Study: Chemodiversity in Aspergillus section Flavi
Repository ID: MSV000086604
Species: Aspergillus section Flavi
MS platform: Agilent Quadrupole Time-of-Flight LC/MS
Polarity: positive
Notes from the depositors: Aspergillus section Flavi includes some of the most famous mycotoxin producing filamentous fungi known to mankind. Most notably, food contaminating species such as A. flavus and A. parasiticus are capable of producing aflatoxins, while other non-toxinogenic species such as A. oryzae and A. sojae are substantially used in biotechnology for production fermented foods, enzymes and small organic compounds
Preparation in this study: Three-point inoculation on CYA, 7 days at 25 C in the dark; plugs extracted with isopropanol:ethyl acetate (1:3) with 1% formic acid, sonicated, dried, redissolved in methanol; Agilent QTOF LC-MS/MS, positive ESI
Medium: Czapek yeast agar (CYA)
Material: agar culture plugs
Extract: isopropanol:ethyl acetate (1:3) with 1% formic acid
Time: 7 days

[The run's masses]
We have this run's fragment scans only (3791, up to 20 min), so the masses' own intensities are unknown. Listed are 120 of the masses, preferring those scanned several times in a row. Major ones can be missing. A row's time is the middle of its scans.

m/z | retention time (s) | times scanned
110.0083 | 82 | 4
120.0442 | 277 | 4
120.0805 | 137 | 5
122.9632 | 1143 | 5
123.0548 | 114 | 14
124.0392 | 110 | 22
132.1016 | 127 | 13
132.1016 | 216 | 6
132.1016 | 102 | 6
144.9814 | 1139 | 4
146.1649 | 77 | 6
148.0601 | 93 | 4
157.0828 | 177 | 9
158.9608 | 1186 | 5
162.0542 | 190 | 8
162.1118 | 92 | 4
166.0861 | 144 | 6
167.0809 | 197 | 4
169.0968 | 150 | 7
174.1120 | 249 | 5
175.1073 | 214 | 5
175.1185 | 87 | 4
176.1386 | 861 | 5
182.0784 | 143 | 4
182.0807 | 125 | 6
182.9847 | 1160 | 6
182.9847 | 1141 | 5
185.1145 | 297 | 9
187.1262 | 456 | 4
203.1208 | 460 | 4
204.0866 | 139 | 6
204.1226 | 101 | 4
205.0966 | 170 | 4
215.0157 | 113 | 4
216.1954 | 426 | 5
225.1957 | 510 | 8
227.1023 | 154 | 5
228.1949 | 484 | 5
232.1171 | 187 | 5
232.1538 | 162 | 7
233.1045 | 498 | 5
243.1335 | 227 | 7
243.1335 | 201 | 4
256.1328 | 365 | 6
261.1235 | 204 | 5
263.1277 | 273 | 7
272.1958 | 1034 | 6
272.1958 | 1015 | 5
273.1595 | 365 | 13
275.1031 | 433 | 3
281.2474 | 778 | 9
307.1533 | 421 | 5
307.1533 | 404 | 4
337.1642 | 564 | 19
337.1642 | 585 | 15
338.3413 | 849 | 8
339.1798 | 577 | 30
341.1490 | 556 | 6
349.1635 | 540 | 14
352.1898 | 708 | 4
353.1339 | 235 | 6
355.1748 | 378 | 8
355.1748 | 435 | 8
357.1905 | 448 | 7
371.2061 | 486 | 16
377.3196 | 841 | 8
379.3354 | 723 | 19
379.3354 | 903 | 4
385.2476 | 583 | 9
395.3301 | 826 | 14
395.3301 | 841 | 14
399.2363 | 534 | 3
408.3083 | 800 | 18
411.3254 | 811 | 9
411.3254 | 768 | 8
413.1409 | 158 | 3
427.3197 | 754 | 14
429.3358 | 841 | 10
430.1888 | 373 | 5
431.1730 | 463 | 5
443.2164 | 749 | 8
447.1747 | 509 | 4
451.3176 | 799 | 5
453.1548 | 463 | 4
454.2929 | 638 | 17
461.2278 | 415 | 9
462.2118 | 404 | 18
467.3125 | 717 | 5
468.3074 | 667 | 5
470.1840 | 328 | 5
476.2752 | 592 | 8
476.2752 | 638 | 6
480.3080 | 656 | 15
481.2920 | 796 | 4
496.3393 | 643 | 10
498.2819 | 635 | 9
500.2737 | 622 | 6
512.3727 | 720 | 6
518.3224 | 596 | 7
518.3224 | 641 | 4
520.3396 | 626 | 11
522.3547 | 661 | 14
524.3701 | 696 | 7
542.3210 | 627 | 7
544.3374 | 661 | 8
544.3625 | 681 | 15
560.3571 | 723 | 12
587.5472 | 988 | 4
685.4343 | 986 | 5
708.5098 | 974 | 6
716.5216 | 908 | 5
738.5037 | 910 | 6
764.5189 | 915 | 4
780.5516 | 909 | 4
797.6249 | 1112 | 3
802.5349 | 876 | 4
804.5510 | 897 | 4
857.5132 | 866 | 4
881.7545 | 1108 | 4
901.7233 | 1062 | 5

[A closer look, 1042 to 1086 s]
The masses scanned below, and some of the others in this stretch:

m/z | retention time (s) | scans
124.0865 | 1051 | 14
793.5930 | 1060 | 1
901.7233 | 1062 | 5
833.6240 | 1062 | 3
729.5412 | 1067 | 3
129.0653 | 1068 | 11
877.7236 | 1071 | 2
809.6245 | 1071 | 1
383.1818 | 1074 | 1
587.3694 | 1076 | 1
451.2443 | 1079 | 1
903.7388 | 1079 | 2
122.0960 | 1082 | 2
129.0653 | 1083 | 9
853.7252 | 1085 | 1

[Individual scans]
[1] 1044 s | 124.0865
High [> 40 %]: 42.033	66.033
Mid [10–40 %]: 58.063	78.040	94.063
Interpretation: Tentatively 3,3'-Iminobispropanenitrile, N#CCCNCCC#N (C6H9N3, [M+H]+). Likely class: Organonitrogen compounds. A better scan would help confirm this.
Structure candidates for C6H9N3 [M+H]+, most likely first: 3,3'-Iminobispropanenitrile, N#CCCNCCC#N: 51%; 2,5-dimethylpyrimidin-4-amine, Cc1ncc(C)c(N)n1: 15%; 2-amino-4,6-dimethylpyrimidine, Cc1cc(C)nc(N)n1: 6%; not listed: 28%
Peak assignments: 42.033 C2H4N+ loss of C4H6N2; 66.033 C4H4N+ loss of C2H6N2

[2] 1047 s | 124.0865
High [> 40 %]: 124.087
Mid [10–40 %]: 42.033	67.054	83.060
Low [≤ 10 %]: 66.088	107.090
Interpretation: The ion is C6H10N3+. A better scan would help confirm this.
Peak assignments: 42.033 C2H4N+ loss of C4H6N2; 67.054 C5H7+ loss of CH3N3; 83.060 C4H7N2+ loss of C2H3N; 124.087 C6H10N3+ precursor

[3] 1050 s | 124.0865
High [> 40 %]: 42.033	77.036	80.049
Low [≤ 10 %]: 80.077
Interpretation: Ion C6H10N3+, likely [M+H]+ of C6H9N3; structure open.

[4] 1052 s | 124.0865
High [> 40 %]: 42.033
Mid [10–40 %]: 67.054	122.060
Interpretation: Ion C6H10N3+, likely [M+H]+ of C6H9N3; structure open. A better scan would help confirm this.
Structure candidates for C6H9N3 [M+H]+, most likely first: 2,4,6-trimethyl-1,3,5-triazine, Cc1nc(C)nc(C)n1: 31%; not listed: 69%
Peak assignments: 42.033 C2H4N+ loss of C4H6N2; 67.054 C5H7+ loss of CH3N3

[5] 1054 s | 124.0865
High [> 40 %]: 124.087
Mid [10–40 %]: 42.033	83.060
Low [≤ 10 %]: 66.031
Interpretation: The ion is C6H10N3+. A better scan would help confirm this.
Peak assignments: 42.033 C2H4N+ loss of C4H6N2; 83.060 C4H7N2+ loss of C2H3N; 124.087 C6H10N3+ precursor

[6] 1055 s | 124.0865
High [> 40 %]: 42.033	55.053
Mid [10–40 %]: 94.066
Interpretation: Ion C6H10N3+, likely [M+H]+ of C6H9N3; structure open.
Peak assignments: 42.033 C2H4N+ loss of C4H6N2; 55.053 C4H7+ loss of C2H3N3

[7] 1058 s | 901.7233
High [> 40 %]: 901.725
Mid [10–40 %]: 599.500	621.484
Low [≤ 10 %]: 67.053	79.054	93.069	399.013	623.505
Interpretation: Ion formula probably C57H98NaO6+.
Peak assignments: 79.054 C6H7+; 93.069 C7H9+; 901.725 C57H98NaO6+ precursor

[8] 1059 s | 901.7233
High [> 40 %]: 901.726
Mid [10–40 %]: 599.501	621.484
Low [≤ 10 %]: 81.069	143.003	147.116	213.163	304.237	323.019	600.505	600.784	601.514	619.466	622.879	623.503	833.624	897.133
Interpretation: Ion formula probably C57H98NaO6+.
Peak assignments: 81.069 C6H9+; 147.116 C11H15+; 213.163 C16H21+; 601.514 C37H70NaO4+; 619.466 C39H64NaO4+; 623.503 C41H67O4+; 901.726 C57H98NaO6+ precursor

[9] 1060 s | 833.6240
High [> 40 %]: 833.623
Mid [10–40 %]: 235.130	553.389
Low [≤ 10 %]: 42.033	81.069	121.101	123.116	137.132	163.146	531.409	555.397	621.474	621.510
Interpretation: Ion formula probably C51H86NaO7+. A better scan would help confirm this.
Structure candidates for C51H86O7 [M+Na]+, most likely first: CCC=CCC1C(O)CCC1CC(=O)OCC(COC(=O)CCCCCCCC=CCC=CCCCCC)OC(=O)CCCCCCCC=CCC=CCCCCC: 16%; CCC=CCC1C(O)CCC1CC(=O)OC(COC(=O)CCCCCCCC=CCC=CCCCCC)COC(=O)CCCCCCCC=CCC=CCCCCC: 6%; not listed: 78%
Peak assignments: 81.069 C6H9+; 121.101 C9H13+; 123.116 C9H15+; 137.132 C10H17+; 235.130 C12H20NaO3+; 553.389 C35H53O5+; 833.623 C51H86NaO7+ precursor

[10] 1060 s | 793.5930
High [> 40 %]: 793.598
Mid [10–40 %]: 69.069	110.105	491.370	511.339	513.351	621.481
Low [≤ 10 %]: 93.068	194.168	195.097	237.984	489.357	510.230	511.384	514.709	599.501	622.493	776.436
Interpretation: Ion C48H82NaO7+, likely [M+Na]+ of C48H82O7; structure open. A better scan would help confirm this.
Peak assignments: 69.069 C5H9+; 489.357 C30H49O5+; 621.481 C39H66NaO4+ loss of C9H16O3; 793.598 C48H82NaO7+ precursor

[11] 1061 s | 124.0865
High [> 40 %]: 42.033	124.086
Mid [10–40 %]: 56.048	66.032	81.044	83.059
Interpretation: The ion is C6H10N3+. Likely class: Organonitrogen compounds. A better scan would help confirm this.
Peak assignments: 42.033 C2H4N+ loss of C4H6N2; 81.044 C4H5N2+ loss of C2H5N; 124.086 C6H10N3+ precursor

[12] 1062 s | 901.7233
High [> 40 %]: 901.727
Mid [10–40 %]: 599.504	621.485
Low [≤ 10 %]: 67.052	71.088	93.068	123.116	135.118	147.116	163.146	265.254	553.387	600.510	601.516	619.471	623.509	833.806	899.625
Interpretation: Ion formula probably C57H98NaO6+.
Peak assignments: 123.116 C9H15+; 147.116 C11H15+; 599.504 C39H67O4+; 901.727 C57H98NaO6+ precursor

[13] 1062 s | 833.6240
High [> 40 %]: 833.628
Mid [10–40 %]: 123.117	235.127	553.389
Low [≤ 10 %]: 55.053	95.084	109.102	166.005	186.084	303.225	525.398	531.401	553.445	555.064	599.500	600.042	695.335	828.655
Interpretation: Ion formula probably C51H86NaO7+. A better scan would help confirm this.
Structure candidates for C51H86O7 [M+Na]+, most likely first: CCC=CCC1C(O)CCC1CC(=O)OCC(COC(=O)CCCCCCCC=CCC=CCCCCC)OC(=O)CCCCCCCC=CCC=CCCCCC: 16%; CCC=CCC1C(O)CCC1CC(=O)OC(COC(=O)CCCCCCCC=CCC=CCCCCC)COC(=O)CCCCCCCC=CCC=CCCCCC: 6%; not listed: 78%
Peak assignments: 55.053 C4H7+; 123.117 C9H15+; 553.389 C35H53O5+; 553.445 C33H61O6+; 833.628 C51H86NaO7+ precursor

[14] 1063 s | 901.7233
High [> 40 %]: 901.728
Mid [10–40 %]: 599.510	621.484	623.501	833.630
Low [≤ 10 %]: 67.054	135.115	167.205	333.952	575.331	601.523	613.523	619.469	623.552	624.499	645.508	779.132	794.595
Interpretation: Ion formula probably C57H98NaO6+.

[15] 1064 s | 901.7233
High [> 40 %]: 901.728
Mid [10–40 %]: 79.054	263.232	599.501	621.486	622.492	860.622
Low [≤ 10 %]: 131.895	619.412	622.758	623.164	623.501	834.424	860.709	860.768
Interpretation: Ion formula probably C57H98NaO6+.
Peak assignments: 79.054 C6H7+; 901.728 C57H98NaO6+ precursor

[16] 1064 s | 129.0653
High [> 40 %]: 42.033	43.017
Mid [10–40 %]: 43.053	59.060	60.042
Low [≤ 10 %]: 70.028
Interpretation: The ion is C5H9N2O2+. A better scan would help confirm this.
Peak assignments: 42.033 C2H4N+ loss of C3H5NO2; 43.017 C2H3O+ loss of C3H6N2O; 59.060 C2H7N2+ loss of C3H2O2; 70.028 C3H4NO+ loss of C2H5NO

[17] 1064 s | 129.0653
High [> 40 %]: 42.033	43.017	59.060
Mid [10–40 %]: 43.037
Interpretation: Ion formula probably C5H9N2O2+.
Structure candidates, most likely first: CC(=O)NCC(N)C(=O)O as [M+H-H2O]+: 9%; N-(2-oxoazetidin-3-yl)acetamide, CC(=O)NC1CNC1=O as [M+H]+: 4%; not listed: 87%
Peak assignments: 42.033 C2H4N+ loss of C3H5NO2; 43.017 C2H3O+ loss of C3H6N2O; 59.060 C2H7N2+ loss of C3H2O2

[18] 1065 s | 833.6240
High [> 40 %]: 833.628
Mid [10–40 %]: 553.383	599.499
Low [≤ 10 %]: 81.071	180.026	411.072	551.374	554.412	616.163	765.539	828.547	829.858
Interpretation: Ion formula probably C51H86NaO7+. A better scan would help confirm this.
Structure candidates for C51H86O7 [M+Na]+, most likely first: CCC=CCC1C(O)CCC1CC(=O)OCC(COC(=O)CCCCCCCC=CCC=CCCCCC)OC(=O)CCCCCCCC=CCC=CCCCCC: 16%; CCC=CCC1C(O)CCC1CC(=O)OC(COC(=O)CCCCCCCC=CCC=CCCCCC)COC(=O)CCCCCCCC=CCC=CCCCCC: 6%; not listed: 78%
Peak assignments: 551.374 C35H51O5+; 553.383 C33H54NaO5+; 599.499 C37H68NaO4+; 833.628 C51H86NaO7+ precursor

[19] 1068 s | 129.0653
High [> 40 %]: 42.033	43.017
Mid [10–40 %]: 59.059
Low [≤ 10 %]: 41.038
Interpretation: Ion formula probably C5H9N2O2+.
Structure candidates, most likely first: CC(=O)NCC(N)C(=O)O as [M+H-H2O]+: 9%; N-(2-oxoazetidin-3-yl)acetamide, CC(=O)NC1CNC1=O as [M+H]+: 4%; not listed: 87%
Peak assignments: 41.038 C3H5+ loss of C2H4N2O2; 42.033 C2H4N+ loss of C3H5NO2; 59.059 C2H7N2+ loss of C3H2O2

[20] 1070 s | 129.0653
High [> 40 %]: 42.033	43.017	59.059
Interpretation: Ion formula probably C5H9N2O2+.

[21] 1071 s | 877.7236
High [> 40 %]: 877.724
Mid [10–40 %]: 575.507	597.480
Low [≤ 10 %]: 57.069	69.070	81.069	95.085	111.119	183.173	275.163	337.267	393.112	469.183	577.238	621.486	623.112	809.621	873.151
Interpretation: Ion formula probably C55H98NaO6+.

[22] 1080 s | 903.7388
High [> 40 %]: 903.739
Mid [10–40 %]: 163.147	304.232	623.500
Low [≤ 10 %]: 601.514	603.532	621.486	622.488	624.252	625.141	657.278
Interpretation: Ion formula probably C57H100NaO6+.
Peak assignments: 163.147 C12H19+; 601.514 C37H70NaO4+; 903.739 C57H100NaO6+ precursor

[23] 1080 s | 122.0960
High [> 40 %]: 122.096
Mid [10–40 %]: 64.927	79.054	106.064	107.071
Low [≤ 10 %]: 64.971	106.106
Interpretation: The ion is C8H12N+.

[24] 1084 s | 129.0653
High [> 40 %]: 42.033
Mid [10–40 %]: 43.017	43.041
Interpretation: Ion formula probably C5H9N2O2+.
Structure candidates, most likely first: CC(=O)NCC(N)C(=O)O as [M+H-H2O]+: 9%; N-(2-oxoazetidin-3-yl)acetamide, CC(=O)NC1CNC1=O as [M+H]+: 4%; not listed: 87%
Peak assignments: 42.033 C2H4N+ loss of C3H5NO2; 43.017 C2H3O+ loss of C3H6N2O

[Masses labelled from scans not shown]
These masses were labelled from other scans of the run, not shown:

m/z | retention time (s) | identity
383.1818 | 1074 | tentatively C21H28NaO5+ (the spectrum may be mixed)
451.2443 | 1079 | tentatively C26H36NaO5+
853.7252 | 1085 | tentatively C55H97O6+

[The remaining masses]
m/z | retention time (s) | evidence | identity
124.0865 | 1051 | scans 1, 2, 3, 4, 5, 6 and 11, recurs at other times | tentatively 3,3'-Iminobispropanenitrile, C6H9N3 [M+H]+ (perhaps background, or a peak's tail)
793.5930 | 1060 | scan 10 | probably C48H82O7 [M+Na]+
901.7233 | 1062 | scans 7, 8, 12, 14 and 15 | tentatively C57H98NaO6+
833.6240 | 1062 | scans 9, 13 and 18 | tentatively C51H86NaO7+
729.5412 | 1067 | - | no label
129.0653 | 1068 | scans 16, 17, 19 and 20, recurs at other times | probably C5H9N2O2+ (perhaps background, or a peak's tail)
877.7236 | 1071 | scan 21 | tentatively C55H98NaO6+
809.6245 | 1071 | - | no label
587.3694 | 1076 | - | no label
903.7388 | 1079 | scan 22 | tentatively C57H100NaO6+
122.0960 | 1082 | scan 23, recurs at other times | probably C8H12N+ (perhaps background, or a peak's tail)
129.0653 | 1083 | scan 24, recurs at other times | tentatively C5H9N2O2+ (perhaps background, or a peak's tail)